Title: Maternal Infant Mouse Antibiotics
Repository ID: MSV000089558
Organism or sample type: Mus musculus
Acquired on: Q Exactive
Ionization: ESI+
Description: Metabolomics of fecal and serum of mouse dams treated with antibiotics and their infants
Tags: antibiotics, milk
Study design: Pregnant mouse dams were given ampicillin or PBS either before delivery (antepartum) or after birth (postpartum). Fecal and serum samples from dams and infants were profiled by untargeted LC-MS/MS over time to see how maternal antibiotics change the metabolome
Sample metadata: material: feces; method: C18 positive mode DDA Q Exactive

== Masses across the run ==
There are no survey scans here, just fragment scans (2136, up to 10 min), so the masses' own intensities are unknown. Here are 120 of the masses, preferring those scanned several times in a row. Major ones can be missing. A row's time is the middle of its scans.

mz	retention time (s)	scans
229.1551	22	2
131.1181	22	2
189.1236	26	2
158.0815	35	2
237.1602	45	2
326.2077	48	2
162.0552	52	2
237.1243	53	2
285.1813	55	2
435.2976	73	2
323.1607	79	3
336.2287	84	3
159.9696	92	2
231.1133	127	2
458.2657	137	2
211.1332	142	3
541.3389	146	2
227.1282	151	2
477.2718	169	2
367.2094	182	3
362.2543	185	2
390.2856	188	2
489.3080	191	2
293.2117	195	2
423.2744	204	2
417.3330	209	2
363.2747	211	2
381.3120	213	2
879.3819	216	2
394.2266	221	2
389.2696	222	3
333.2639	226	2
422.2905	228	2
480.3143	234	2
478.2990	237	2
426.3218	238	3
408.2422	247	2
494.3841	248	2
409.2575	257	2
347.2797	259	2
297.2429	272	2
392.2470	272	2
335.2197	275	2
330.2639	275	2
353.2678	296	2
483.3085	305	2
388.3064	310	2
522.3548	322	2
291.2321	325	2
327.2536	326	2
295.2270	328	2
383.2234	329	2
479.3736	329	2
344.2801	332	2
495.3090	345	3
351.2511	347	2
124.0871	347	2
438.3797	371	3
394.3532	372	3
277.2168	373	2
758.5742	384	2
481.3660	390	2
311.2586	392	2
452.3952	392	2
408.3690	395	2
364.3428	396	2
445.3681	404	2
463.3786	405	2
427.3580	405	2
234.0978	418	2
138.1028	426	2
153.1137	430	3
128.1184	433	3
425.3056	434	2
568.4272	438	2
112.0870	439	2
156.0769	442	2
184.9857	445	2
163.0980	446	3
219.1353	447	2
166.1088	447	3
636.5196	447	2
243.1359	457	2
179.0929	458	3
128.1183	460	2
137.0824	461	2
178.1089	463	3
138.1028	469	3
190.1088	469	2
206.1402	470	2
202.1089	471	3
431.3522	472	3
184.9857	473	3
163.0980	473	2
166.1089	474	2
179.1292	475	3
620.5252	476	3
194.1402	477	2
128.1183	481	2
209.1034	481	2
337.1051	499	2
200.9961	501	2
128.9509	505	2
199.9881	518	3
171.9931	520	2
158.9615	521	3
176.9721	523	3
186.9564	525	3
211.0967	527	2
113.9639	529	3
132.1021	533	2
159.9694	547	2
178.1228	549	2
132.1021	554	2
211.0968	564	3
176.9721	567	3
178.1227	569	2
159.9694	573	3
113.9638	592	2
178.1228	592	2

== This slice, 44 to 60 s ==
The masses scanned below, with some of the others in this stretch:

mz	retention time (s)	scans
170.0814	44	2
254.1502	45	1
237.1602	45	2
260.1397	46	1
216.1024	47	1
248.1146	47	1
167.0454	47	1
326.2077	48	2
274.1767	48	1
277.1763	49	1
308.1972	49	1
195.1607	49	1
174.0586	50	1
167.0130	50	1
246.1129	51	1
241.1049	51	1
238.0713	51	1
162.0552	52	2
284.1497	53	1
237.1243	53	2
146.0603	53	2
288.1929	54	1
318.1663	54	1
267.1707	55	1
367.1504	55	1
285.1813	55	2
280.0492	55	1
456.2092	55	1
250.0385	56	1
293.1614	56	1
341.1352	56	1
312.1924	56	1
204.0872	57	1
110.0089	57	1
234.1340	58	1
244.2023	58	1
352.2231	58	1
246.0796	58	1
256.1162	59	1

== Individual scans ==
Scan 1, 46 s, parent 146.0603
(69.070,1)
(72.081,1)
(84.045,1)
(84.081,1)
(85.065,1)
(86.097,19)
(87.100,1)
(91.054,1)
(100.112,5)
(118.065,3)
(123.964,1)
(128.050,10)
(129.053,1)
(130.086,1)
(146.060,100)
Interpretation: The ion is C9H8NO+. Possibly formed in the source.

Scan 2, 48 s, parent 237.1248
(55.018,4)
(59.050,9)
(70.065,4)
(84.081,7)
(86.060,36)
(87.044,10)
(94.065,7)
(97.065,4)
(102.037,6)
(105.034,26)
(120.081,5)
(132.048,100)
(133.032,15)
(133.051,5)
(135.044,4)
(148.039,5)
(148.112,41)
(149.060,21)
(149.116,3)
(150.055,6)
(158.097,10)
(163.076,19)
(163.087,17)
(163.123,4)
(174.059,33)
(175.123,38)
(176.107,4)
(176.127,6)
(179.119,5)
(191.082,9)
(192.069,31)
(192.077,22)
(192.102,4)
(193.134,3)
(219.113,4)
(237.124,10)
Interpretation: Best ion formula, uncertain: C12H17N2O3+. Confidence 0.73.
Fragment ions:
  59.050: C3H7O+ loss of C9H10N2O2
  70.065: C4H8N+ loss of C8H9NO3
  84.081: C5H10N+ loss of C7H7NO3
  86.060: C4H8NO+ loss of C8H9NO2
  87.044: C4H7O2+ loss of C8H10N2O
  94.065: C6H8N+ loss of C6H9NO3
  105.034: C7H5O+ loss of C5H12N2O2
  120.081: C8H10N+ loss of C4H7NO3
  135.044: C8H7O2+ loss of C4H10N2O
  148.039: C8H6NO2+ loss of C4H11NO
  148.112: C10H14N+ loss of C2H3NO3
  149.060: C9H9O2+ loss of C3H8N2O
  150.055: C8H8NO2+ loss of C4H9NO
  158.097: C11H12N+ loss of CH5NO3
  163.076: C10H11O2+ loss of C2H6N2O
  163.087: C9H11N2O+ loss of C3H6O2
  163.123: C10H15N2+ loss of C2H2O3
  175.123: C11H15N2+ loss of CH2O3
  179.119: C10H15N2O+ loss of C2H2O2
  191.082: C10H11N2O2+ loss of C2H6O
  219.113: C12H15N2O2+ loss of H2O
  237.124: C12H17N2O3+ precursor

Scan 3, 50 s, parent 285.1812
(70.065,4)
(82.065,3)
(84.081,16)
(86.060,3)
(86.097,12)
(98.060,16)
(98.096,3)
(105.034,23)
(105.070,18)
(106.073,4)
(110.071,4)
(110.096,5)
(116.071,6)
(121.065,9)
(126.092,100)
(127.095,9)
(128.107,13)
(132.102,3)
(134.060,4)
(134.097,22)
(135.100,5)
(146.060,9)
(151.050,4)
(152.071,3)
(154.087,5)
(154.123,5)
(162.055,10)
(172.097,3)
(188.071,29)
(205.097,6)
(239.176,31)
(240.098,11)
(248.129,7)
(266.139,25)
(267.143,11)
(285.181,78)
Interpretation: The ion is C14H25N2O4+. Confidence 0.92.
Fragment ions:
  84.081: C5H10N+
  86.097: C5H12N+ loss of C9H13NO4
  98.060: C5H8NO+ loss of C9H17NO3
  105.034: C7H5O+
  105.070: C8H9+ loss of C6H16N2O4
  110.096: C7H12N+ loss of C7H13NO4
  116.071: C5H10NO2+ loss of C9H15NO2
  121.065: C8H9O+ loss of C6H16N2O3
  126.092: C7H12NO+ loss of C7H13NO3
  128.107: C7H14NO+ loss of C7H11NO3
  134.097: C9H12N+ loss of C5H13NO4
  146.060: C9H8NO+
  154.087: C8H12NO2+ loss of C6H13NO2
  154.123: C9H16NO+ loss of C5H9NO3
  205.097: C11H13N2O2+
  239.176: C13H23N2O2+ loss of CH2O2
  285.181: C14H25N2O4+ precursor

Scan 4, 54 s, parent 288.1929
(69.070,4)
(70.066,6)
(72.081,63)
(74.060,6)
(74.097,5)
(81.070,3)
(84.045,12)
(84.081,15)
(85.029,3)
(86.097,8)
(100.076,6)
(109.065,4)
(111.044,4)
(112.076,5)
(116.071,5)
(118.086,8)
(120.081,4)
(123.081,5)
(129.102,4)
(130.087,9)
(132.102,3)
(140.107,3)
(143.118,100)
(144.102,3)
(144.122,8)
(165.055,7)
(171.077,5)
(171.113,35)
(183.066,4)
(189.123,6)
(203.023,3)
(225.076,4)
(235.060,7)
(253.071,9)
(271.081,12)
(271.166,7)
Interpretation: [M+H]+ of C13H25N3O4; a weak lead is Ala-Val-Val, CC(N)C(=O)NC(C(=O)NC(C(=O)O)C(C)C)C(C)C or something close to it. Confidence 0.59.
Fragment ions:
  70.066: C4H8N+
  72.081: C4H10N+
  74.060: C3H8NO+
  74.097: C4H12N+
  84.045: C4H6NO+
  84.081: C5H10N+
  86.097: C5H12N+
  100.076: C5H10NO+ loss of C8H16N2O3
  109.065: C7H9O+ loss of C6H17N3O3
  112.076: C6H10NO+ loss of C7H16N2O3
  116.071: C5H10NO2+ loss of C8H16N2O2
  118.086: C5H12NO2+ loss of C8H14N2O2
  120.081: C8H10N+
  123.081: C8H11O+ loss of C5H15N3O3
  129.102: C6H13N2O+ loss of C7H13NO3
  130.087: C6H12NO2+ loss of C7H14N2O2
  143.118: C7H15N2O+ loss of C6H11NO3
  171.077: C7H11N2O3+ loss of C6H15NO
  171.113: C8H15N2O2+ loss of C5H11NO2
  189.123: C8H17N2O3+ loss of C5H9NO
  271.166: C13H23N2O4+ loss of NH3

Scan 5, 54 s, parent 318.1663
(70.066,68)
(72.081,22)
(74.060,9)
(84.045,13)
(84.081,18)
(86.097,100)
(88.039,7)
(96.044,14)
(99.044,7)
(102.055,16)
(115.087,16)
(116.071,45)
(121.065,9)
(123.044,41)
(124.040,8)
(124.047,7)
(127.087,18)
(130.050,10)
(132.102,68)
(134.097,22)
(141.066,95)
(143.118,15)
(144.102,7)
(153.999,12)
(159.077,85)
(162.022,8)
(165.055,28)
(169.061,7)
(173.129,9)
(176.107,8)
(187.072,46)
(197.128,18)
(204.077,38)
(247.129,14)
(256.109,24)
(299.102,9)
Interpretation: C13H24N3O6+; most likely C13H23N3O6 as [M+H]+. No structure assigned. Confidence 0.92.
Fragment ions:
  70.066: C4H8N+
  72.081: C4H10N+
  74.060: C3H8NO+
  84.045: C4H6NO+
  84.081: C5H10N+
  86.097: C5H12N+
  88.039: C3H6NO2+
  96.044: C5H6NO+
  99.044: C5H7O2+
  102.055: C4H8NO2+
  115.087: C5H11N2O+
  116.071: C5H10NO2+
  121.065: C8H9O+ loss of C5H15N3O5
  123.044: C7H7O2+ loss of C6H17N3O4
  124.040: C6H6NO2+ loss of C7H18N2O4
  127.087: C6H11N2O+ loss of C7H13NO5
  130.050: C5H8NO3+ loss of C8H16N2O3
  132.102: C6H14NO2+ loss of C7H10N2O4
  134.097: C9H12N+ loss of C4H12N2O6
  141.066: C6H9N2O2+ loss of C7H15NO4
  143.118: C7H15N2O+ loss of C6H9NO5
  144.102: C7H14NO2+ loss of C6H10N2O4
  159.077: C6H11N2O3+ loss of C7H13NO3
  165.055: C9H9O3+
  169.061: C7H9N2O3+ loss of C6H15NO3
  173.129: C8H17N2O2+ loss of C5H7NO4
  176.107: C11H14NO+
  187.072: C7H11N2O4+ loss of C6H13NO2
  197.128: C10H17N2O2+ loss of C3H7NO4
  204.077: C10H10N3O2+
  247.129: C10H19N2O5+ loss of C3H5NO

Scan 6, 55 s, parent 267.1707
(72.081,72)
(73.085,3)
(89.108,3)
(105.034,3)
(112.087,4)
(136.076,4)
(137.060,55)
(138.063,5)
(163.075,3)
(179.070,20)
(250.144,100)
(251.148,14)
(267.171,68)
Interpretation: Likely COc1cc(CCC(=O)NCCCCN)ccc1O (C14H22N2O3, [M+H]+). Confidence 0.76. Class: Phenols.
Fragment ions:
  72.081: C4H10N+ (piece *CCCCN)
  137.060: C8H9O2+ (piece *Cc1ccc(O)c(OC)c1)
  179.070: C10H11O3+ (piece *C(=O)CCc1ccc(O)c(OC)c1)
  250.144: C14H20NO3+ loss of NH3
  267.171: C14H23N2O3+ precursor
Candidates for C14H22N2O3 [M+H]+, with the chance of each:
  COc1cc(CCC(=O)NCCCCN)ccc1O (0.76)
  not listed (0.24)

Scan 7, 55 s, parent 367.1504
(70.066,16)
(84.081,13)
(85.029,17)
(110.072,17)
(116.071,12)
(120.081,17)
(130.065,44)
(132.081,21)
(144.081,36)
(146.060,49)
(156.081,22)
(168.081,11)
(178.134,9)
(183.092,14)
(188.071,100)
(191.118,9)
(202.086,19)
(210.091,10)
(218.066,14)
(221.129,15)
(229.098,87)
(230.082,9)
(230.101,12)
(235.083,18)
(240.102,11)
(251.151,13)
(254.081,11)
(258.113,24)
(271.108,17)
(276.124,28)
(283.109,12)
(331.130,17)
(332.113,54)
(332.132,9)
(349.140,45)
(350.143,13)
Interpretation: [M+H]+ of C17H22N2O7; probably 1-beta-D-Glucopyranosyl-L-tryptophan, NC(Cc1cn(C2OC(CO)C(O)C(O)C2O)c2ccccc12)C(=O)O or a near isomer. Confidence 0.83.
Fragment ions:
  70.066: C4H8N+
  84.081: C5H10N+
  85.029: C4H5O2+
  116.071: C5H10NO2+
  120.081: C8H10N+
  130.065: C9H8N+
  132.081: C9H10N+
  144.081: C10H10N+
  146.060: C9H8NO+
  156.081: C11H10N+
  168.081: C12H10N+ loss of C5H13NO7
  183.092: C12H11N2+ loss of C5H12O7
  188.071: C11H10NO2+ loss of C6H13NO5
  191.118: C11H15N2O+ loss of C6H8O6
  202.086: C12H12NO2+ loss of C5H11NO5
  210.091: C14H12NO+
  218.066: C8H12NO6+ loss of C9H11NO
  221.129: C12H17N2O2+ loss of C5H6O5
  229.098: C13H13N2O2+ loss of C4H10O5
  230.082: C13H12NO3+ loss of C4H11NO4
  240.102: C15H14NO2+
  254.081: C15H12NO3+
  258.113: C15H16NO3+ loss of C2H7NO4
  271.108: C15H15N2O3+
  276.124: C15H18NO4+ loss of C2H5NO3
  283.109: C16H15N2O3+
  331.130: C17H19N2O5+ loss of 2 H2O
  332.113: C17H18NO6+ loss of H2O + NH3
  349.140: C17H21N2O6+ loss of H2O

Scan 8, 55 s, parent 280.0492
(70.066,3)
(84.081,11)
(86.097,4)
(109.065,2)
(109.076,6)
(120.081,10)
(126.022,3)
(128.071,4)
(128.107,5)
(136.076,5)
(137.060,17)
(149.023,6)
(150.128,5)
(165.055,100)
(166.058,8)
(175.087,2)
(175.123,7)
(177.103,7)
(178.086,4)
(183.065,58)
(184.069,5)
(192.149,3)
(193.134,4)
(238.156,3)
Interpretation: Best ion formula, uncertain: C9H14NO7S+.

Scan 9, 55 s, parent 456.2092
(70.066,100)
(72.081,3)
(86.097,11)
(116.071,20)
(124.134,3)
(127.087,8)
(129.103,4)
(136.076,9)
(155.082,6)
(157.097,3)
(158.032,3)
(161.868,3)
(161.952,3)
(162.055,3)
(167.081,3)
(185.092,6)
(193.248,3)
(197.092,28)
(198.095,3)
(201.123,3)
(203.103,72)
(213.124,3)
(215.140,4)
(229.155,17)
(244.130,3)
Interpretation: The ion is C19H30N5O8+. Confidence 0.99. Class: Polypeptides.
Fragment ions:
  70.066: C4H8N+
  86.097: C5H12N+
  116.071: C5H10NO2+
  127.087: C6H11N2O+
  136.076: C8H10NO+
  155.082: C7H11N2O2+
  185.092: C8H13N2O3+
  197.092: C9H13N2O3+
  203.103: C8H15N2O4+
  229.155: C11H21N2O3+

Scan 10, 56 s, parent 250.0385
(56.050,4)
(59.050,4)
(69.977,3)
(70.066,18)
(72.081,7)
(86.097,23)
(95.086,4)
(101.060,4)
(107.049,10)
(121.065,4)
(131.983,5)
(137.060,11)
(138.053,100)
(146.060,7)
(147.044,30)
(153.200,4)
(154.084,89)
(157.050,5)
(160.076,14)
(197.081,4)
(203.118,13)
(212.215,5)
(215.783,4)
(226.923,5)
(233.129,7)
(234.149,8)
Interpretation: Fragments with one fitting formula: 157.050 C7H9O4+, 107.049 C7H7O+, 72.081 C4H10N+, 70.066 C4H8N+. Formula: undetermined. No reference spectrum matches.

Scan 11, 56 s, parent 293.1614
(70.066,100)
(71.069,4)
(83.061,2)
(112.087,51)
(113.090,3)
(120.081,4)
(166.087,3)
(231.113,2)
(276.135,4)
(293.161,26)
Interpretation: Best ion formula, uncertain: C14H21N4O3+. Confidence 0.58.
Fragment ions:
  70.066: C4H8N+
  112.087: C5H10N3+ loss of C9H11NO3
  120.081: C8H10N+ loss of C6H11N3O3
  293.161: C14H21N4O3+ precursor

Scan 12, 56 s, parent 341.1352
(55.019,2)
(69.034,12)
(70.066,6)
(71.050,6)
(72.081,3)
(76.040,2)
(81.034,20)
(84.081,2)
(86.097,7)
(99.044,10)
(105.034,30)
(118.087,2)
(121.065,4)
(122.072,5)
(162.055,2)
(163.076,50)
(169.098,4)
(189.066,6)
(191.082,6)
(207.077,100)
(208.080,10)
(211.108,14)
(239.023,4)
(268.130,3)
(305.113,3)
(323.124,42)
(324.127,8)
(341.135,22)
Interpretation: C15H21N2O7+; most likely C15H20N2O7 as [M+H]+. No structure assigned. Confidence 0.77.
Fragment ions:
  69.034: C4H5O+
  70.066: C4H8N+
  71.050: C4H7O+
  81.034: C5H5O+
  86.097: C5H12N+
  99.044: C5H7O2+
  105.034: C7H5O+
  163.076: C10H11O2+ loss of C5H10N2O5
  169.098: C8H13N2O2+ loss of C7H8O5
  189.066: C10H9N2O2+ loss of C5H12O5
  191.082: C10H11N2O2+ loss of C5H10O5
  207.077: C10H11N2O3+ loss of C5H10O4
  211.108: C10H15N2O3+ loss of C5H6O4
  323.124: C15H19N2O6+ loss of H2O
  341.135: C15H21N2O7+ precursor
Candidates for C15H20N2O7 [M+H]+, with the chance of each:
  Cc1cc2[nH]c(=O)c(=O)n(CC(O)C(O)C(O)CO)c2cc1CO (in silico) (0.09)
  Cc1cc2[nH]c(=O)c(=O)n(CC(O)C(O)C(O)CO)c2c(O)c1C (in silico) (0.03)
  not listed (0.88)

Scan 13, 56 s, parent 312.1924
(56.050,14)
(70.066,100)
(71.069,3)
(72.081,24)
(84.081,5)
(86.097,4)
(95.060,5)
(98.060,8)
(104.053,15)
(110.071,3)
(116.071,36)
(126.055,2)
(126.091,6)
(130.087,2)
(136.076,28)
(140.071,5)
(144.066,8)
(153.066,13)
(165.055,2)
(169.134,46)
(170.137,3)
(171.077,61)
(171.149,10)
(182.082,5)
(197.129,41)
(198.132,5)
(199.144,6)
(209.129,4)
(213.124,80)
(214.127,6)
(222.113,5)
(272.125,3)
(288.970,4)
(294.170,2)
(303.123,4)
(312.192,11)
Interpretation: [M+H]+ of C15H25N3O4. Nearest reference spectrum Val-pro-pro, CC(C)C(N)C(=O)N1CCCC1C(=O)N1CCCC1C(=O)O; the fit is partial, so an isomer is as likely. Belongs to Organic Polymers > Polypeptides.
Fragment ions:
  70.066: C4H8N+
  72.081: C4H10N+
  116.071: C5H10NO2+ loss of C10H16N2O2
  169.134: C9H17N2O+ loss of C6H9NO3
  197.129: C10H17N2O2+ loss of C5H9NO2
  213.124: C10H17N2O3+ loss of C5H9NO
  312.192: C15H26N3O4+ precursor

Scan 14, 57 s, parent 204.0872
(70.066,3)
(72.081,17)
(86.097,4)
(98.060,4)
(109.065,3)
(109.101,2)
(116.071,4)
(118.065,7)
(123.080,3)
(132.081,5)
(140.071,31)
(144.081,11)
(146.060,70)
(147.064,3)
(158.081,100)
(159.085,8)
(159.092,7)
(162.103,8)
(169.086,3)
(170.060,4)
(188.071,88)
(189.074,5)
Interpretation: Tentatively 2-[(2-carboxyacetyl)amino]-3-methylbutanoic acid, CC(C)C(NC(=O)CC(=O)O)C(=O)O (C8H13NO5, [M+H]+). Much of the strong signal is not assigned to this ion.

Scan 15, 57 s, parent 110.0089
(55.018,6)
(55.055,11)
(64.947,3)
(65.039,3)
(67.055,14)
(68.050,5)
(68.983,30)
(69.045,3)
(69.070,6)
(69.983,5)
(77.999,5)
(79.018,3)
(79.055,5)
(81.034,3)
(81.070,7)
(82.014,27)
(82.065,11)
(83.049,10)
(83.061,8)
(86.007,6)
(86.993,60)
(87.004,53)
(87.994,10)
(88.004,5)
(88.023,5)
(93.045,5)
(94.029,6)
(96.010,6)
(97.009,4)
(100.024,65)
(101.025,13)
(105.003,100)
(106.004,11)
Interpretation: Reads as magnesium adduct ion (MgC3H4NO2+). Confidence 0.79.

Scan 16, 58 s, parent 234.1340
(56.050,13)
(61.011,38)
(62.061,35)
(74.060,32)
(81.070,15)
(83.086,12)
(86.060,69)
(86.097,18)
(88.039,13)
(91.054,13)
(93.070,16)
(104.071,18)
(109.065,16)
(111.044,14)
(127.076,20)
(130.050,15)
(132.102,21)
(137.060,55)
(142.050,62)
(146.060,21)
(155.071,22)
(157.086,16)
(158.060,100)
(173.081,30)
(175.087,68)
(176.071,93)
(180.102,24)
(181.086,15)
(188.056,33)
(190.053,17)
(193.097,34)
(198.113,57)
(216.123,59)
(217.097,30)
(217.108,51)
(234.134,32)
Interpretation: C10H20NO5+; most likely C10H19NO5 as [M+H]+. No structure assigned. Confidence 0.72.
Fragment ions:
  56.050: C3H6N+ loss of C7H14O5
  62.061: C2H8NO+ loss of C8H12O4
  74.060: C3H8NO+ loss of C7H12O4
  81.070: C6H9+ loss of C4H11NO5
  83.086: C6H11+ loss of C4H9NO5
  86.060: C4H8NO+ loss of C6H12O4
  86.097: C5H12N+ loss of C5H8O5
  88.039: C3H6NO2+ loss of C7H14O3
  91.054: C7H7+
  93.070: C7H9+
  104.071: C4H10NO2+ loss of C6H10O3
  109.065: C7H9O+
  111.044: C6H7O2+
  127.076: C7H11O2+ loss of C3H9NO3
  130.050: C5H8NO3+ loss of C5H12O2
  132.102: C6H14NO2+ loss of C4H6O3
  137.060: C8H9O2+
  146.060: C9H8NO+
  155.071: C8H11O3+
  157.086: C8H13O3+ loss of C2H7NO2
  173.081: C8H13O4+ loss of C2H7NO
  180.102: C10H14NO2+ loss of 3 H2O
  181.086: C10H13O3+ loss of 2 H2O + NH3
  198.113: C10H16NO3+ loss of 2 H2O
  216.123: C10H18NO4+ loss of H2O
  217.108: C10H17O5+ loss of NH3
  234.134: C10H20NO5+ precursor

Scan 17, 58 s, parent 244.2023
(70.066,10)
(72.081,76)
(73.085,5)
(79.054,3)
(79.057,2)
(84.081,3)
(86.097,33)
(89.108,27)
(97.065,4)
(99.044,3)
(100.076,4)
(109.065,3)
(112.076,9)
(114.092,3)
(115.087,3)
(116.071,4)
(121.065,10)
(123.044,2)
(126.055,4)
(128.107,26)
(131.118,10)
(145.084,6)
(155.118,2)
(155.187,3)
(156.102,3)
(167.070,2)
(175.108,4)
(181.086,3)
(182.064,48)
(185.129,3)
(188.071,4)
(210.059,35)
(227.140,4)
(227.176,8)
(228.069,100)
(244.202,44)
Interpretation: Fragments with one fitting formula: 131.118 C6H15N2O+, 128.107 C7H14NO+, 112.076 C6H10NO+, 89.108 C4H13N2+, 86.097 C5H12N+, 72.081 C4H10N+, 70.066 C4H8N+. Formula: undetermined. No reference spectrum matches.

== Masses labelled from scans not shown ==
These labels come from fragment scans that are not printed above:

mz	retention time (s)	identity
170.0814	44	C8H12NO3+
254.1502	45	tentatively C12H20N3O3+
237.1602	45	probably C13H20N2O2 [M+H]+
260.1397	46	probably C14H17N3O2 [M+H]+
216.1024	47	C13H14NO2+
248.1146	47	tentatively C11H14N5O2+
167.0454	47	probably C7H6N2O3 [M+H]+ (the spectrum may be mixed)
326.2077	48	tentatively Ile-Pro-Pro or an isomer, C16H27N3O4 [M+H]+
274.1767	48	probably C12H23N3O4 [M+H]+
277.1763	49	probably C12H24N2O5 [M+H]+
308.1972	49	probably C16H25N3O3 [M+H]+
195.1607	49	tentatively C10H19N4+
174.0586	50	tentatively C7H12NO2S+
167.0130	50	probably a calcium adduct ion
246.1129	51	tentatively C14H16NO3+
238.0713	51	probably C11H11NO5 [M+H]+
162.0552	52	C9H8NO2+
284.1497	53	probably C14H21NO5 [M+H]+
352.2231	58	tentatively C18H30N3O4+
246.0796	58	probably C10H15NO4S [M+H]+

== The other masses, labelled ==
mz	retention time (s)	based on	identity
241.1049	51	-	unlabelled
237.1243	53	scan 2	tentatively C12H17N2O3+
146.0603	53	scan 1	probably C9H8NO+
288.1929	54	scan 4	tentatively Ala-Val-Val or an isomer, C13H25N3O4 [M+H]+
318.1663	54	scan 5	probably C13H23N3O6 [M+H]+
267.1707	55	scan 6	likely COc1cc(CCC(=O)NCCCCN)ccc1O, C14H22N2O3 [M+H]+
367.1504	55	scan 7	likely 1-beta-D-Glucopyranosyl-L-tryptophan or an isomer, C17H22N2O7 [M+H]+
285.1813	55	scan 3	C14H25N2O4+
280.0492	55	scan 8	tentatively C9H14NO7S+
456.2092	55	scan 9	C19H30N5O8+
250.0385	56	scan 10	unlabelled
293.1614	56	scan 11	tentatively C14H21N4O3+
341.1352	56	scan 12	probably C15H20N2O7 [M+H]+
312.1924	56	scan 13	tentatively Val-pro-pro or an isomer, C15H25N3O4 [M+H]+
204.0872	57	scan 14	tentatively 2-[(2-carboxyacetyl)amino]-3-methylbutanoic acid, C8H13NO5 [M+H]+ (the spectrum may be mixed)
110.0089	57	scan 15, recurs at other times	probably a magnesium adduct ion (perhaps background, or a peak's tail)
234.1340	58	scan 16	probably C10H19NO5 [M+H]+
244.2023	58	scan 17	unlabelled
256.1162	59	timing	probably [M+Na]+ of the molecule that gives 234.1340 (C10H19NO5)

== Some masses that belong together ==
- At 58 s, 2 masses probably come from one molecule, C10H19NO5: 234.1340 [M+H]+ and 256.1162 [M+Na]+.